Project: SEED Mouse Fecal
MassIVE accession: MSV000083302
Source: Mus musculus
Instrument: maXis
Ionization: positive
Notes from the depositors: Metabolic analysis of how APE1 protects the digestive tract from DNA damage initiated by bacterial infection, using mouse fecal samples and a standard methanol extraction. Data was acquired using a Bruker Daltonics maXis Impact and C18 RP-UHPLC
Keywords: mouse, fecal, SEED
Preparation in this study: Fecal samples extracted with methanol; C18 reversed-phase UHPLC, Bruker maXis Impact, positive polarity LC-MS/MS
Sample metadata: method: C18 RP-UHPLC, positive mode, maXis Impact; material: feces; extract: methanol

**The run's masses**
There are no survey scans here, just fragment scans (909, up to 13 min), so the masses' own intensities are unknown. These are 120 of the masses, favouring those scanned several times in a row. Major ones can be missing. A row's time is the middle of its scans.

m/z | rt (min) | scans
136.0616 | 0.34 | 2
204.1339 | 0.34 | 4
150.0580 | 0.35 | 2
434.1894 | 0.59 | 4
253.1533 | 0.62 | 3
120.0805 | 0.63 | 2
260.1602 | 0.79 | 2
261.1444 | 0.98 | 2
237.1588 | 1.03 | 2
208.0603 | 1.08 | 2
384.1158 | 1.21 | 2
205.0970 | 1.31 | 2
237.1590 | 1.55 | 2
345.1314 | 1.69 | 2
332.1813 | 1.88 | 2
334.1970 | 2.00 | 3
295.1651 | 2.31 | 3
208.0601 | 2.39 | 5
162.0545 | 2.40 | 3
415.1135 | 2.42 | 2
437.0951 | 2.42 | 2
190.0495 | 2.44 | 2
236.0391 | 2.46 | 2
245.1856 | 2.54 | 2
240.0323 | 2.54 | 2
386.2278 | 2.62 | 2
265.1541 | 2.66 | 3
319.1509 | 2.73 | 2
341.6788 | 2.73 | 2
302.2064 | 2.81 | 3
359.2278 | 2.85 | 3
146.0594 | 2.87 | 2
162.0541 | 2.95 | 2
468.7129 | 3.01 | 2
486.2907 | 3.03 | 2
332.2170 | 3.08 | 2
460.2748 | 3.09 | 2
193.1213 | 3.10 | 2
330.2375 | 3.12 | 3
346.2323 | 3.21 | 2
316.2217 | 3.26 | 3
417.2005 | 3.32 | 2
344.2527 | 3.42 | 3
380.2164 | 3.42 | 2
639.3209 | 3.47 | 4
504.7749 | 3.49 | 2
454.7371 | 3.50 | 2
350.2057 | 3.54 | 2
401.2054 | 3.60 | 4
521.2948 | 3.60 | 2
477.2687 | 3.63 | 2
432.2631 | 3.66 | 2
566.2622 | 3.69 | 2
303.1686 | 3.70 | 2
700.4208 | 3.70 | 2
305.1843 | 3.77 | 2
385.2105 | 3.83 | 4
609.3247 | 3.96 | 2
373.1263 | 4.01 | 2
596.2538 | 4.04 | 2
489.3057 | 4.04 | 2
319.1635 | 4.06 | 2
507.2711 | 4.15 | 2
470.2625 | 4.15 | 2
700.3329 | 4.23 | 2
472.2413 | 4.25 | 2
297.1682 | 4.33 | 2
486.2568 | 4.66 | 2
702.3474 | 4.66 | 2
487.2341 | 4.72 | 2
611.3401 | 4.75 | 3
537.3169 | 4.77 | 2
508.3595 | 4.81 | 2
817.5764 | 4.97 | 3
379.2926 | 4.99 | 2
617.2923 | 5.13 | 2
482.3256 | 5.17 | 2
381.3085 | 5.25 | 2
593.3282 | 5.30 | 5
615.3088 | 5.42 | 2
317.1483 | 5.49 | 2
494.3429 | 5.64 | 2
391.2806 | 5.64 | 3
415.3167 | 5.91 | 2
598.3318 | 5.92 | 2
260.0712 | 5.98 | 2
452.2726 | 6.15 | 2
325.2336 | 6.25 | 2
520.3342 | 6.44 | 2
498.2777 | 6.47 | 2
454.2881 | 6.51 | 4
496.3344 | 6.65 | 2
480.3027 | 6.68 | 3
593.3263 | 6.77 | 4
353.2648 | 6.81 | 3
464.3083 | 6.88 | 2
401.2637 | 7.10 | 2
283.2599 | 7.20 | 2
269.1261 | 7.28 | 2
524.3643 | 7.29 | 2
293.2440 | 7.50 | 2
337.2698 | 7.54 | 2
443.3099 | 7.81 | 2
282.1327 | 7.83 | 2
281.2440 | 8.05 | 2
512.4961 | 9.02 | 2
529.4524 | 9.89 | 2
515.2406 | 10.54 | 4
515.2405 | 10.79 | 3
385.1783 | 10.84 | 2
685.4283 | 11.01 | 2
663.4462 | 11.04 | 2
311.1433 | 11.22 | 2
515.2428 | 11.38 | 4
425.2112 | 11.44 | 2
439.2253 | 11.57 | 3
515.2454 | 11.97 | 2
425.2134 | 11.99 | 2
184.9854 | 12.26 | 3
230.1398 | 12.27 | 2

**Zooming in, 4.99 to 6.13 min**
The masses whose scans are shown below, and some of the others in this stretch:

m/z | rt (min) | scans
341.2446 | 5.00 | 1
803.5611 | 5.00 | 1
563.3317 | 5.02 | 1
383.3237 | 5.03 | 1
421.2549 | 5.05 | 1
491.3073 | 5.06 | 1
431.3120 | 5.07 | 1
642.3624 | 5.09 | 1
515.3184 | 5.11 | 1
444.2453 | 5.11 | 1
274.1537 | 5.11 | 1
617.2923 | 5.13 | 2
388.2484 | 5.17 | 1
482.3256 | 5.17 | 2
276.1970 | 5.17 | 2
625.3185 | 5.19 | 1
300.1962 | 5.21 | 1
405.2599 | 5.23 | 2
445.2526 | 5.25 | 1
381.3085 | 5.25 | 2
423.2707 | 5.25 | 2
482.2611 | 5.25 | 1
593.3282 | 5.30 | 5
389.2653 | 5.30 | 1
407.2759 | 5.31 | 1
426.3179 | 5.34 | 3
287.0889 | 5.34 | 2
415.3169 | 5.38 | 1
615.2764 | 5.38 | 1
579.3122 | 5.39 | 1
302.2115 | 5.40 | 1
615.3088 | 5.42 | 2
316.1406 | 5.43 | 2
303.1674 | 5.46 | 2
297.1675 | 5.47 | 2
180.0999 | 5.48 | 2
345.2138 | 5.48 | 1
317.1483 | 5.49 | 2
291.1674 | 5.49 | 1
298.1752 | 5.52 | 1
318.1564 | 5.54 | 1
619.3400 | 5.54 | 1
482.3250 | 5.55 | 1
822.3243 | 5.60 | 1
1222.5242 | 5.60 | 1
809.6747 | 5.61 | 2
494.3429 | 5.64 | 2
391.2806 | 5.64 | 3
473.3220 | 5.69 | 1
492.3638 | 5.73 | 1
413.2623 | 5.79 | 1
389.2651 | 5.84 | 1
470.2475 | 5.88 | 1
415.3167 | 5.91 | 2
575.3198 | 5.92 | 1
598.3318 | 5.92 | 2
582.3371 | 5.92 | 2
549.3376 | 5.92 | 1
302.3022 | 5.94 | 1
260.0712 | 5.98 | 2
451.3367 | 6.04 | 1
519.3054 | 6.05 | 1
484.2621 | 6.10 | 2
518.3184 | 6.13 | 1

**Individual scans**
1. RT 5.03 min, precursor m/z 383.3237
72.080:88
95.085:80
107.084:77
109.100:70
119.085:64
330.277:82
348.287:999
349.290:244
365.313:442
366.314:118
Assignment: Ion C22H43N2O3+, likely [M+H]+ of C22H42N2O3; structure open. Estimated probability 0.85.
Peaks:
- 72.080 C4H10N+
- 95.085 C7H11+
- 107.084 C8H11+
- 109.100 C8H13+
- 119.085 C9H11+
- 330.277 C22H36NO+ (loss of 2 H2O + NH3)
- 348.287 C22H38NO2+ (loss of H2O + NH3)
- 365.313 C22H41N2O2+ (loss of H2O)

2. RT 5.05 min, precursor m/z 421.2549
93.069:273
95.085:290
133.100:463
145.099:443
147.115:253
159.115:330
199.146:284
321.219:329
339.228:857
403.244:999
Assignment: Level 3: related to the [M+H]+ ion of Digitoxigenin, CC12CCC(O)CC1CCC1C2CCC2(C)C(C3=CC(=O)OC3)CCC12O, with +CH2O2 (+46.0055 Da). (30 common, 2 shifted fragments) Ion C24H37O6+, neutral C24H36O6. The link is tentative.
Peaks:
- 93.069 C7H9+
- 95.085 C7H11+
- 133.100 C10H13+
- 145.099 C11H13+
- 147.115 C11H15+
- 159.115 C12H15+
- 199.146 C15H19+
- 321.219 C23H29O+
- 339.228 C23H31O2+
- 403.244 C24H35O5+ (loss of H2O)

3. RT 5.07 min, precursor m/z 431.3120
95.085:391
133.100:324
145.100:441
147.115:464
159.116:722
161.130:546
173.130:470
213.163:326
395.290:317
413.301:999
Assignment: Composition C27H43O4+; not identified further. Estimated probability 1.00. Likely class: Steroids and steroid derivatives.
Peaks:
- 95.085 C7H11+
- 133.100 C10H13+
- 145.100 C11H13+
- 147.115 C11H15+
- 159.116 C12H15+
- 161.130 C12H17+
- 173.130 C13H17+
- 213.163 C16H21+
- 395.290 C27H39O2+ (loss of 2 H2O)
- 413.301 C27H41O3+ (loss of H2O)

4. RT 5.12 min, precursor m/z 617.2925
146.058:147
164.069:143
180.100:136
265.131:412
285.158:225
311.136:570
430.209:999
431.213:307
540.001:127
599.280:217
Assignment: Ion C34H41N4O7+, likely [M+H]+ of C34H40N4O7; structure open. Estimated probability 0.94.
Chance of each structure for C34H40N4O7 [M+H]+:
- C=CC1=C(C)C(Cc2[nH]c(C3c4[nH]c(Cc5[nH]c(C=O)c(C)c5CC)c(C)c4C(O)C3C(=O)O)c(CCC(=O)O)c2C)NC1=O (in silico): 11%
- not listed: 89%
Peaks:
- 146.058 C9H8NO+
- 164.069 C9H10NO2+
- 180.100 C10H14NO2+
- 285.158 C17H21N2O2+
- 599.280 C34H39N4O6+ (loss of H2O)

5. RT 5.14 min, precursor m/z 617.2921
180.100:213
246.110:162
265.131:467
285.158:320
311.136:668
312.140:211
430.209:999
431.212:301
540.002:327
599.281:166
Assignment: Ion C34H41N4O7+, likely [M+H]+ of C34H40N4O7; structure open. Estimated probability 0.94.
Chance of each structure for C34H40N4O7 [M+H]+:
- C=CC1=C(C)C(Cc2[nH]c(C3c4[nH]c(Cc5[nH]c(C=O)c(C)c5CC)c(C)c4C(O)C3C(=O)O)c(CCC(=O)O)c2C)NC1=O (in silico): 11%
- not listed: 89%
Peaks:
- 180.100 C10H14NO2+
- 246.110 C14H16NO3+
- 265.131 C17H17N2O+
- 285.158 C17H21N2O2+
- 599.281 C34H39N4O6+ (loss of H2O)

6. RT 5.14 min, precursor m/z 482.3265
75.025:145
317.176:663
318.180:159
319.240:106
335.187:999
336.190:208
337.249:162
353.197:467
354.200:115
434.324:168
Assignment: Ion C27H48NO4S+, likely [M+H]+ of C27H47NO4S; structure open. Estimated probability 0.84. Likely class: Steroids and steroid derivatives.
Chance of each structure for C27H47NO4S [M+H]+:
- CSCCNC(=O)CCC(C)C1CCC2C3C(O)C(O)C4CC(O)CCC4(C)C3CCC12C: 47%
- CSCCNC(=O)CCC(C)C1CCC2C3C(O)CC4CC(O)CCC4(C)C3CC(O)C12C: 20%
- not listed: 33%
Peaks:
- 75.025 C3H7S+
- 317.176 C16H29O4S+
- 337.249 C24H33O+
- 434.324 C26H44NO4+ (loss of CH4S)

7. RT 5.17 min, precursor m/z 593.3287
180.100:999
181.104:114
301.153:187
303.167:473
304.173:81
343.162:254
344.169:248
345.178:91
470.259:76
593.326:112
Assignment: Tentatively Urobilinogen, CCC1=C(C)C(Cc2[nH]c(Cc3[nH]c(CC4NC(=O)C(C)=C4CC)c(C)c3CCC(=O)O)c(CCC(=O)O)c2C)NC1=O (C33H44N4O6, [M+H]+). Estimated probability 0.62. Likely class: Tetrapyrroles and derivatives.
Chance of each structure for C33H44N4O6 [M+H]+:
- Urobilinogen, CCC1=C(C)C(Cc2[nH]c(Cc3[nH]c(CC4NC(=O)C(C)=C4CC)c(C)c3CCC(=O)O)c(CCC(=O)O)c2C)NC1=O: 62%
- CCC1=C(C)C(Cc2[nH]c(Cc3[nH]c(CC4NC(=O)C(CC)=C4C)c(C)c3CCC(=O)O)c(CCC(=O)O)c2C)NC1=O: 6%
- not listed: 32%
Peaks:
- 180.100 C10H14NO2+
- 301.153 C17H21N2O3+
- 470.259 C26H36N3O5+
- 593.326 C33H45N4O6+ (precursor)

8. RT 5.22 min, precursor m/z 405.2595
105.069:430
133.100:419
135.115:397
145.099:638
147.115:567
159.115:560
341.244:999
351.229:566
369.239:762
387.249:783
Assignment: Level 3: related to the [M+H-2H2O]+ ion of 1beta,3alpha,7alpha-Trihydroxy-5beta-cholan-24-oic Acid, CC(CCC(=O)O)C1CCC2C3C(O)CC4CC(O)CC(O)C4(C)C3CCC12C, with +O2 (+31.9898 Da). 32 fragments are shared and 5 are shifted. Ion formula C24H37O5+. Likely change: two more oxygens. The link is tentative.
Peaks:
- 105.069 C8H9+
- 133.100 C10H13+
- 135.115 C10H15+
- 145.099 C11H13+
- 147.115 C11H15+
- 159.115 C12H15+
- 351.229 C24H31O2+ (loss of 3 H2O)
- 369.239 C24H33O3+ (loss of 2 H2O)
- 387.249 C24H35O4+ (loss of H2O)

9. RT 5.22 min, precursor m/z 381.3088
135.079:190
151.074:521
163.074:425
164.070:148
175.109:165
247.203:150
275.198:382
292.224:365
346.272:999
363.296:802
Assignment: Ion formula probably C22H41N2O3+. Estimated probability 0.55.
Peaks:
- 135.079 C9H11O+
- 151.074 C9H11O2+
- 163.074 C10H11O2+
- 164.070 C9H10NO2+
- 175.109 C12H15O+
- 292.224 C18H30NO2+ (loss of C4H11NO)
- 346.272 C22H36NO2+ (loss of H2O + NH3)
- 363.296 C22H39N2O2+ (loss of H2O)

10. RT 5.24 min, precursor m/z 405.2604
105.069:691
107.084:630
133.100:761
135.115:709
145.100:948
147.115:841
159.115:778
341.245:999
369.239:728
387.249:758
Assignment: Level 3: related to the [M+H-2H2O]+ ion of 1beta,3alpha,7alpha-Trihydroxy-5beta-cholan-24-oic Acid, CC(CCC(=O)O)C1CCC2C3C(O)CC4CC(O)CC(O)C4(C)C3CCC12C, with +O2 (+31.9898 Da). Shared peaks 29, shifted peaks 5. Ion formula C24H37O5+. The scaffold is a hypothesis.
Peaks:
- 105.069 C8H9+
- 107.084 C8H11+
- 133.100 C10H13+
- 135.115 C10H15+
- 145.100 C11H13+
- 147.115 C11H15+
- 159.115 C12H15+
- 369.239 C24H33O3+ (loss of 2 H2O)
- 387.249 C24H35O4+ (loss of H2O)

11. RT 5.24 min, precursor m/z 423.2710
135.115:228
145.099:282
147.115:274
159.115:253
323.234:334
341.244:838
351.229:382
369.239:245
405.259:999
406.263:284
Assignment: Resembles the [M+H]+ spectrum of 12-Ketolithocholic acid (CC(CCC(=O)O)C1CCC2C3CCC4CC(O)CCC4(C)C3CC(=O)C12C, m/z 391.2843); the precursor differs by +O2. (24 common, 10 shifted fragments) Formula C24H38O6, [M+H]+. The formula is firmer than the structure.
Peaks:
- 135.115 C10H15+
- 145.099 C11H13+
- 147.115 C11H15+
- 159.115 C12H15+
- 341.244 C23H33O2+
- 351.229 C24H31O2+
- 369.239 C24H33O3+ (loss of 3 H2O)
- 405.259 C24H37O5+ (loss of H2O)

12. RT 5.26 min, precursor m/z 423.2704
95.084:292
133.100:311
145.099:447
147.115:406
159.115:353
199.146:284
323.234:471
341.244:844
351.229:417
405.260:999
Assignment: Ion C24H39O6+, likely [M+H]+ of C24H38O6; structure open. Estimated probability 0.94.
Peaks:
- 95.084 C7H11+
- 133.100 C10H13+
- 145.099 C11H13+
- 147.115 C11H15+
- 159.115 C12H15+
- 199.146 C15H19+
- 323.234 C23H31O+
- 341.244 C23H33O2+
- 351.229 C24H31O2+
- 405.260 C24H37O5+ (loss of H2O)

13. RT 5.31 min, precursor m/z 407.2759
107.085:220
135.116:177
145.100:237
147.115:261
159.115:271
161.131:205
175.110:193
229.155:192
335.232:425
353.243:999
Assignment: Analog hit: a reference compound | CC(CCC(=O)O)C1CCC2C3CC(=O)C4CC(=O)CCC4(C)C3CCC12C | [M+H]+ | delta +18.0106 | +H2O. 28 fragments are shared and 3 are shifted. Ion formula C24H39O5+. The scaffold is a hypothesis.
Peaks:
- 107.085 C8H11+
- 135.116 C10H15+
- 145.100 C11H13+
- 147.115 C11H15+
- 159.115 C12H15+
- 161.131 C12H17+
- 175.110 C12H15O+
- 229.155 C16H21O+
- 335.232 C24H31O+
- 353.243 C24H33O2+ (loss of 3 H2O)

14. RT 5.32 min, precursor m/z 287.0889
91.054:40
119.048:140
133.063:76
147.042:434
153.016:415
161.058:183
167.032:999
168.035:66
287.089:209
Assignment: C16H14O5, [M+H]+: Sakuranetin or an isomer (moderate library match). COc1cc(O)c2c(c1)OC(c1ccc(O)cc1)CC2=O. Class: Flavonoids.
Peaks:
- 91.054 C7H7+
- 119.048 C8H7O+
- 147.042 C9H7O2+
- 167.032 C8H7O4+
- 287.089 C16H15O5+ (precursor)

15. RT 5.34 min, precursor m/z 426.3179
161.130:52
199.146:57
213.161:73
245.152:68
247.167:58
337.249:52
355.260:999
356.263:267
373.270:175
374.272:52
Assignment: Tentative: cholic acid (C24H40O5, [M+NH4]+), CC(CCC(=O)O)C1CCC2C3C(O)CC4CC(O)CCC4(C)C3CC(O)C12C, or a close isomer.
Peaks:
- 161.130 C12H17+
- 199.146 C15H19+
- 213.161 C16H21+
- 337.249 C24H33O+
- 355.260 C24H35O2+
- 373.270 C24H37O3+ (loss of 2 H2O + NH3)

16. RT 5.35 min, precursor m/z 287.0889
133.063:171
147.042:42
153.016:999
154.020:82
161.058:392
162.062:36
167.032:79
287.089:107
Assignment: Level 2: isosakuranetin | C16H14O5 | [M+H]+ | COc1ccc(C2CC(=O)c3c(O)cc(O)cc3O2)cc1. Compound class: Phenylpropanoids and polyketides > Flavonoids.
Peaks:
- 133.063 C9H9O+
- 147.042 C9H7O2+
- 153.016 C7H5O4+
- 161.058 C10H9O2+
- 167.032 C8H7O4+
- 287.089 C16H15O5+ (precursor)

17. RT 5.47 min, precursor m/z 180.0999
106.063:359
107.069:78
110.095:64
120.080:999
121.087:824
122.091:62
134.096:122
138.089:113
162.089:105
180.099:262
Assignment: Composition C10H14NO2+; not identified further. Estimated probability 1.00.
Peaks:
- 106.063 C7H8N+ (loss of C3H6O2)
- 110.095 C7H12N+ (loss of C3H2O2)
- 120.080 C8H10N+ (loss of C2H4O2)
- 134.096 C9H12N+ (loss of CH2O2)
- 138.089 C8H12NO+ (loss of C2H2O)
- 162.089 C10H12NO+ (loss of H2O)
- 180.099 C10H14NO2+ (precursor)

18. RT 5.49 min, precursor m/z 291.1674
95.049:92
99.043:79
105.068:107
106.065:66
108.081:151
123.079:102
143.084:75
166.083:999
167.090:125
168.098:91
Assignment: Low-mass fragments fit 108.081 C7H10N+. Ranked ion formulas (unconfirmed): C16H23N2O3+, score 0.43.

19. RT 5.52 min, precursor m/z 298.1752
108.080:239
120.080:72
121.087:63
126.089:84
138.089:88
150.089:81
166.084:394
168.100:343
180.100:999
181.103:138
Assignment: Ranked ion formulas (unconfirmed): C14H24N3O4+, score 0.38; C19H24NO2+, score 0.18.

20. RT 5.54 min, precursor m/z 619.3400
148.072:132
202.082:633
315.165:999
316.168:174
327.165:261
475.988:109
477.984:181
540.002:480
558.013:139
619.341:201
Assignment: [M+Na]+ of C33H48N4O6, probably Stercobilinogen, CCC1C(=O)NC(Cc2[nH]c(Cc3[nH]c(CC4NC(=O)C(C)C4CC)c(C)c3CCC(=O)O)c(CCC(=O)O)c2C)C1C. Estimated probability 0.70.
Chance of each structure for C33H48N4O6 [M+Na]+:
- Stercobilinogen, CCC1C(=O)NC(Cc2[nH]c(Cc3[nH]c(CC4NC(=O)C(C)C4CC)c(C)c3CCC(=O)O)c(CCC(=O)O)c2C)C1C: 70%
- not listed: 30%

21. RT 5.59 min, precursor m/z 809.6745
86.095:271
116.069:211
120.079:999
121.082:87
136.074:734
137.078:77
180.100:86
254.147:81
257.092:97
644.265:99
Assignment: Low-mass fragments fit 116.069 C5H10NO2+, 86.095 C5H12N+.

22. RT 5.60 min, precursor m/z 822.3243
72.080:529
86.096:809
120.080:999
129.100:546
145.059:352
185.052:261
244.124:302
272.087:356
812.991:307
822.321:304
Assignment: Low-mass fragments fit 86.096 C5H12N+, 72.080 C4H10N+.

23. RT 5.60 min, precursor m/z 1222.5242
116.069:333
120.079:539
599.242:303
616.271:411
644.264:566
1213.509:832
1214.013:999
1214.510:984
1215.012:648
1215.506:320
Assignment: Low-mass fragments fit 116.069 C5H10NO2+.

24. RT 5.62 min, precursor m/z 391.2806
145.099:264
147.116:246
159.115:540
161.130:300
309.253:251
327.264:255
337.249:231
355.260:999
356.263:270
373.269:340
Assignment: Ion C24H39O4+, likely [M+H]+ of C24H38O4; structure open. Estimated probability 0.79. Likely class: Steroids and steroid derivatives.
Chance of each structure for C24H38O4 [M+H]+:
- CC(CCC(=O)O)C1CCC2C3CC(=O)C4CC(O)CCC4(C)C3CCC12C: 9%
- 3beta,7beta-Dihydroxychol-5-en-24-oic Acid, CC(CCC(=O)O)C1CCC2C3C(O)C=C4CC(O)CCC4(C)C3CCC12C: 5%
- not listed: 86%
Peaks:
- 145.099 C11H13+
- 147.116 C11H15+
- 159.115 C12H15+
- 161.130 C12H17+
- 309.253 C23H33+
- 327.264 C23H35O+ (loss of CH2O2 + H2O)
- 337.249 C24H33O+ (loss of 3 H2O)
- 355.260 C24H35O2+ (loss of 2 H2O)
- 373.269 C24H37O3+ (loss of H2O)

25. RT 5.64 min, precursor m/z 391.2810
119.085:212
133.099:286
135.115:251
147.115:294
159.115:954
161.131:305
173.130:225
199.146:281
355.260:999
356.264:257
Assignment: Ion C24H39O4+, likely [M+H]+ of C24H38O4; structure open. Estimated probability 0.80. Likely class: Steroids and steroid derivatives.
Chance of each structure:
- CC(CCC(=O)O)C1CCC2C3CC(=O)C4CC(O)CCC4(C)C3CCC12C as [M+H]+: 16%
- 3beta,7beta-Dihydroxychol-5-en-24-oic Acid, CC(CCC(=O)O)C1CCC2C3C(O)C=C4CC(O)CCC4(C)C3CCC12C as [M+H]+: 6%
- Muricholic acid, CC(CCC(=O)O)C1CCC2C3C(O)C(O)C4CC(O)CCC4(C)C3CCC12C as [M+H-H2O]+: 4%
- 12alpha-hydroxy-3-oxo-5beta-cholan-24-oate, CC(CCC(=O)O)C1CCC2C3CCC4CC(=O)CCC4(C)C3CC(O)C12C as [M+H]+: 4%
- not listed: 70%
Peaks:
- 119.085 C9H11+
- 133.099 C10H13+
- 135.115 C10H15+
- 147.115 C11H15+
- 159.115 C12H15+
- 161.131 C12H17+
- 173.130 C13H17+
- 199.146 C15H19+
- 355.260 C24H35O2+ (loss of 2 H2O)

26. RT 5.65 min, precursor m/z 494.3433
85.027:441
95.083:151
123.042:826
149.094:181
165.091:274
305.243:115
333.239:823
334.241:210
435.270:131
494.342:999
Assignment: acylcarnitine; CAR 21:4;O2; C28H47NO6; [M+H]+. Only the carbons, unsaturation and extra oxygens of the chain are known.
Peaks:
- 85.027 C4H5O2+
- 95.083 C7H11+
- 123.042 C7H7O2+
- 149.094 C10H13O+
- 165.091 C10H13O2+
- 305.243 C20H33O2+
- 333.239 C21H33O3+
- 435.270 C25H39O6+ (loss of C3H9N)
- 494.342 C28H48NO6+ (precursor)

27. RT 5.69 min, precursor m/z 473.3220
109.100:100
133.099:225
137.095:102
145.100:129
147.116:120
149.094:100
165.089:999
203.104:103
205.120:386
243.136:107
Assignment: Composition C29H45O5+; not identified further. Estimated probability 1.00. Likely class: Prenol lipids.
Chance of each structure for C29H44O5 [M+H]+:
- COc1cc(C)c(OC)c(CC=C(C)CC(O)C=C(C)CCCC(C)C(=O)CC2OC2(C)C)c1: 5%
- COc1cc(C)c(OC)c(CC=C(C)CC(=O)C=C(C)CCCC(C)C(=O)CCC(C)(C)O)c1: 4%
- COc1cc(C)c(OC)c(CC=C(C)CC(O)C=C(C)CCC=C(C)C2CC(O)C(C)(C)O2)c1: 4%
- COc1cc(C)c(OC)c(CC=C(C)CC(=O)CC2(C)CCCC2(C)C(=O)CCC(C)(C)O)c1: 3%
- COc1cc(C)c(OC)c(CC=C(C)CC(=O)C=C(C)CCC=C(C)CCC(O)C(C)(C)O)c1: 3%
- not listed: 81%
Peaks:
- 109.100 C8H13+
- 133.099 C10H13+
- 137.095 C9H13O+
- 145.100 C11H13+
- 147.116 C11H15+
- 149.094 C10H13O+
- 165.089 C10H13O2+
- 203.104 C13H15O2+
- 205.120 C13H17O2+
- 243.136 C16H19O2+

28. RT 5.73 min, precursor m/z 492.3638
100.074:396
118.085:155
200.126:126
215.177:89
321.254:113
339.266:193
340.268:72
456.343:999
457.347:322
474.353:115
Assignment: [M+H]+ of C29H49NO5; probably Val-DCA, CC(C)C(NC(=O)CCC(C)C1CCC2C3CCC4CC(O)CCC4(C)C3CC(O)C12C)C(=O)O or a near isomer. Estimated probability 0.70. Likely class: Steroids and steroid derivatives.
Peaks:
- 100.074 C5H10NO+
- 118.085 C5H12NO2+
- 200.126 C10H18NO3+
- 215.177 C16H23+
- 456.343 C29H46NO3+ (loss of 2 H2O)
- 474.353 C29H48NO4+ (loss of H2O)

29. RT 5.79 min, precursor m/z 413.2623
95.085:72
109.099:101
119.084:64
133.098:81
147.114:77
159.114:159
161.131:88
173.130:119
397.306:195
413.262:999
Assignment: Ion C24H38NaO4+, likely [M+Na]+ of C24H38O4; structure open. Estimated probability 0.71. Likely class: Steroids and steroid derivatives.
Chance of each structure for C24H38O4 [M+Na]+:
- Apocholic acid, CC(CCC(=O)O)C1CCC2=C3CCC4CC(O)CCC4(C)C3CC(O)C21C: 29%
- 7alpha,12alpha-Dihydroxy-5beta-chol-2-en-24-oic Acid, CC(CCC(=O)O)C1CCC2C3C(O)CC4CC=CCC4(C)C3CC(O)C12C: 5%
- not listed: 66%
Peaks:
- 95.085 C7H11+
- 161.131 C12H17+
- 413.262 C24H38NaO4+ (precursor)

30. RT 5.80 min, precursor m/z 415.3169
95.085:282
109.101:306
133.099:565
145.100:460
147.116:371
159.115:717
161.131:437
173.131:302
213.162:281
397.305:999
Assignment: Composition C27H43O3+; not identified further. Estimated probability 1.00.
Peaks:
- 95.085 C7H11+
- 109.101 C8H13+
- 133.099 C10H13+
- 145.100 C11H13+
- 147.116 C11H15+
- 159.115 C12H15+
- 161.131 C12H17+
- 173.131 C13H17+
- 213.162 C16H21+
- 397.305 C27H41O2+ (loss of H2O)

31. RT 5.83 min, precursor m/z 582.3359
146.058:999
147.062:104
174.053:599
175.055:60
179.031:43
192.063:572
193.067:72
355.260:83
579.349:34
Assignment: Ion formula probably C34H48NO7+. Estimated probability 0.51.
Peaks:
- 146.058 C9H8NO+
- 174.053 C10H8NO2+
- 179.031 C9H7O4+
- 192.063 C10H10NO3+
- 355.260 C24H35O2+

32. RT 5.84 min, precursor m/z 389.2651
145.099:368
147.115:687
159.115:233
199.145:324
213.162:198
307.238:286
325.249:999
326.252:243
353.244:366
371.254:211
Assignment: Composition C24H37O4+; not identified further. A better scan would help confirm this. Estimated probability 0.97.
Peaks:
- 145.099 C11H13+
- 147.115 C11H15+
- 159.115 C12H15+
- 199.145 C15H19+
- 213.162 C16H21+
- 307.238 C23H31+
- 325.249 C23H33O+ (loss of CH2O2 + H2O)
- 353.244 C24H33O2+ (loss of 2 H2O)
- 371.254 C24H35O3+ (loss of H2O)

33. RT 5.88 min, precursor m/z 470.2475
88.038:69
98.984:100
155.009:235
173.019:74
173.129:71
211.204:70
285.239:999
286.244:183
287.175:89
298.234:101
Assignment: A weak lead: LPS 14:0, C20H40NO9P, [M+H]+. Estimated probability 0.56.
Peaks:
- 88.038 C3H6NO2+
- 98.984 H4O4P+
- 155.009 C3H8O5P+
- 173.019 C3H10O6P+
- 211.204 C14H27O+
- 285.239 C17H33O3+
- 287.175 C15H28O3P+
- 298.234 C17H32NO3+

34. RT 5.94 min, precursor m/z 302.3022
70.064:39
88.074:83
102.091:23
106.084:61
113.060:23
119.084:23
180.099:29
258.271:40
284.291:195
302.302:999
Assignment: Composition C18H40NO2+; not identified further. Estimated probability 0.99.
Peaks:
- 284.291 C18H38NO+ (loss of H2O)
- 302.302 C18H40NO2+ (precursor)

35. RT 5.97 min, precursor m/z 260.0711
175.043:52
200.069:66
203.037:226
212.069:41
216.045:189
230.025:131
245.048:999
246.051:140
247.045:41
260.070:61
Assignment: Ion C14H14NO2S+, likely [M+H]+ of C14H13NO2S; structure open. Estimated probability 0.88.
Peaks:
- 200.069 C12H10NO2+ (loss of C2H4S)
- 212.069 C13H10NO2+ (loss of CH4S)
- 216.045 C12H10NOS+ (loss of C2H4O)
- 230.025 C12H8NO2S+ (loss of C2H6)
- 260.070 C14H14NO2S+ (precursor)

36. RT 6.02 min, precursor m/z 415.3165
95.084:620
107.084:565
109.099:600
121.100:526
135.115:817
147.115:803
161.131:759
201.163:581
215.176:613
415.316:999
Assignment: Composition C27H43O3+; not identified further. A better scan would help confirm this. Estimated probability 0.96.
Peaks:
- 95.084 C7H11+
- 107.084 C8H11+
- 109.099 C8H13+
- 121.100 C9H13+
- 135.115 C10H15+
- 147.115 C11H15+
- 161.131 C12H17+
- 201.163 C15H21+
- 215.176 C16H23+
- 415.316 C27H43O3+ (precursor)

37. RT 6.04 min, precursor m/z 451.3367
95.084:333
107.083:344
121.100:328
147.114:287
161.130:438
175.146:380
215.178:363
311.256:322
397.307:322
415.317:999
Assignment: Ion C27H47O5+, likely [M+H]+ of C27H46O5; structure open. Estimated probability 0.87.
Chance of each structure for C27H46O5 [M+H]+:
- 3alpha,7alpha,24-trihydroxy-5beta-cholestan-26-oic acid, CC(CCC(O)C(C)C(=O)O)C1CCC2C3C(O)CC4CC(O)CCC4(C)C3CCC12C: 6%
- CC(CCC(O)C(C)C(=O)O)C1CCC2C3CC(O)C4CC(O)CCC4(C)C3CCC12C: 5%
- CC(CCCC(CO)C(=O)O)C1CCC2C3C(O)CC4CC(O)CCC4(C)C3CCC12C (in silico): 4%
- not listed: 85%
Peaks:
- 95.084 C7H11+
- 107.083 C8H11+
- 121.100 C9H13+
- 147.114 C11H15+
- 161.130 C12H17+
- 175.146 C13H19+
- 215.178 C16H23+
- 311.256 C19H35O3+
- 397.307 C27H41O2+ (loss of 3 H2O)
- 415.317 C27H43O3+ (loss of 2 H2O)

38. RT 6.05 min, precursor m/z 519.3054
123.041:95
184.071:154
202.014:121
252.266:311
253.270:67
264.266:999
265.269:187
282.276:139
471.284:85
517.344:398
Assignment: Ion formula probably C25H47N2O7S+. Estimated probability 0.57.
Peaks:
- 123.041 C2H7N2O4+
- 252.266 C17H34N+
- 264.266 C18H34N+
- 282.276 C18H36NO+
- 471.284 C24H43N2O5S+ (loss of CH4O2)

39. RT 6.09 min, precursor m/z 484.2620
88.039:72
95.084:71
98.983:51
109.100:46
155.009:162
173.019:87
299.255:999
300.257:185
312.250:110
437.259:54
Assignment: A weak lead: LPS 15:0, C21H42NO9P, [M+H]+. Estimated probability 0.59.
Peaks:
- 88.039 C3H6NO2+
- 95.084 C7H11+
- 98.983 H4O4P+
- 109.100 C8H13+
- 155.009 C3H8O5P+
- 173.019 C3H10O6P+
- 299.255 C18H35O3+
- 312.250 C18H34NO3+

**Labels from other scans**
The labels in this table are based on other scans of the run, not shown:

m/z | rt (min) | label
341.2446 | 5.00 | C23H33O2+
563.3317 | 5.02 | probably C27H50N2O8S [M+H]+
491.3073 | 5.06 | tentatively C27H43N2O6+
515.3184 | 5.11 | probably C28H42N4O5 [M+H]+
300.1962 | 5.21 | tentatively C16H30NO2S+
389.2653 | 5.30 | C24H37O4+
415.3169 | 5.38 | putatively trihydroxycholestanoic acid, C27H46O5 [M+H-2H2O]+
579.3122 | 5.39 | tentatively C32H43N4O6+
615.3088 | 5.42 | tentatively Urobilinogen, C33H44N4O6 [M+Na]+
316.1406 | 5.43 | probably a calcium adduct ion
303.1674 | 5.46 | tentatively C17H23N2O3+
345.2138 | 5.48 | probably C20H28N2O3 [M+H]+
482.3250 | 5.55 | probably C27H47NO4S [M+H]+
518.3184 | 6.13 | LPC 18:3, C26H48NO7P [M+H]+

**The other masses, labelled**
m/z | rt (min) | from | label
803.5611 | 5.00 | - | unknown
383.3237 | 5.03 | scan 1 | probably C22H42N2O3 [M+H]+
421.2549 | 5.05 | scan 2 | probably C24H36O6 [M+H]+
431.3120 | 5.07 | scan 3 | C27H43O4+
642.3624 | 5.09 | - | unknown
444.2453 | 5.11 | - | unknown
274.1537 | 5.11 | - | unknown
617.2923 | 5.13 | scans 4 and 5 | probably C34H40N4O7 [M+H]+
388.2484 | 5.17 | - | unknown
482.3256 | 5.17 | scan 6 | probably C27H47NO4S [M+H]+
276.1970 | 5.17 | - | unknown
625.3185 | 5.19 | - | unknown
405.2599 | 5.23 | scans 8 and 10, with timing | probably [M+H-H2O]+ of the molecule that gives 423.2707 (C24H38O6)
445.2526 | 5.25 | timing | probably [M+Na]+ of the molecule that gives 423.2707 (C24H38O6)
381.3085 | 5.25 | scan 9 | tentatively C22H41N2O3+
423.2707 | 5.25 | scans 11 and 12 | probably C24H38O6 [M+H]+
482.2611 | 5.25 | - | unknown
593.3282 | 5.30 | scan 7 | tentatively Urobilinogen, C33H44N4O6 [M+H]+
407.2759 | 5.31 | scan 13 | C24H39O5+
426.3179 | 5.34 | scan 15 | tentatively cholic acid or an isomer, C24H40O5 [M+NH4]+
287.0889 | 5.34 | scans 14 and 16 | putatively isosakuranetin, C16H14O5 [M+H]+
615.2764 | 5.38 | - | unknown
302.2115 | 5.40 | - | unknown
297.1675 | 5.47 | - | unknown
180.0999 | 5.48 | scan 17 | C10H14NO2+
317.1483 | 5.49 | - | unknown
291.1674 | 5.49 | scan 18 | unknown
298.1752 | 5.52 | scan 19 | unknown
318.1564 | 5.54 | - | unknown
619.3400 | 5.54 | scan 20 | likely Stercobilinogen, C33H48N4O6 [M+Na]+
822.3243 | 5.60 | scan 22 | unknown
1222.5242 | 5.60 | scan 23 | unknown
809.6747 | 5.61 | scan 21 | unknown
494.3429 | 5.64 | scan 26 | CAR 21:4;O2, C28H47NO6 [M+H]+
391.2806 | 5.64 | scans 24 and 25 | probably C24H38O4 [M+H]+
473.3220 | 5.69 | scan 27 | C29H45O5+
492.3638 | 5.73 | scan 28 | likely Val-DCA or an isomer, C29H49NO5 [M+H]+
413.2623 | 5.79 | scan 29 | probably C24H38O4 [M+Na]+
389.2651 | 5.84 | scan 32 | probably C24H37O4+
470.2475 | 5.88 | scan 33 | tentatively LPS 14:0, C20H40NO9P [M+H]+
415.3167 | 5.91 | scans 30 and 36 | C27H43O3+
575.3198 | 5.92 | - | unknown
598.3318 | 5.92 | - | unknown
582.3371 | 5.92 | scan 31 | tentatively C34H48NO7+
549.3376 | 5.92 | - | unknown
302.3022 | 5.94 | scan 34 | C18H40NO2+
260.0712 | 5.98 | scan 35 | probably C14H13NO2S [M+H]+
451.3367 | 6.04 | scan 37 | probably C27H46O5 [M+H]+
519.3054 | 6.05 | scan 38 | tentatively C25H47N2O7S+
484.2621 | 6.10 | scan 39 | tentatively LPS 15:0, C21H42NO9P [M+H]+

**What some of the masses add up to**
- At 5.25 min, 3 masses probably come from one molecule, C24H38O6: 423.2707 [M+H]+, 445.2526 [M+Na]+ and 405.2599 [M+H-H2O]+.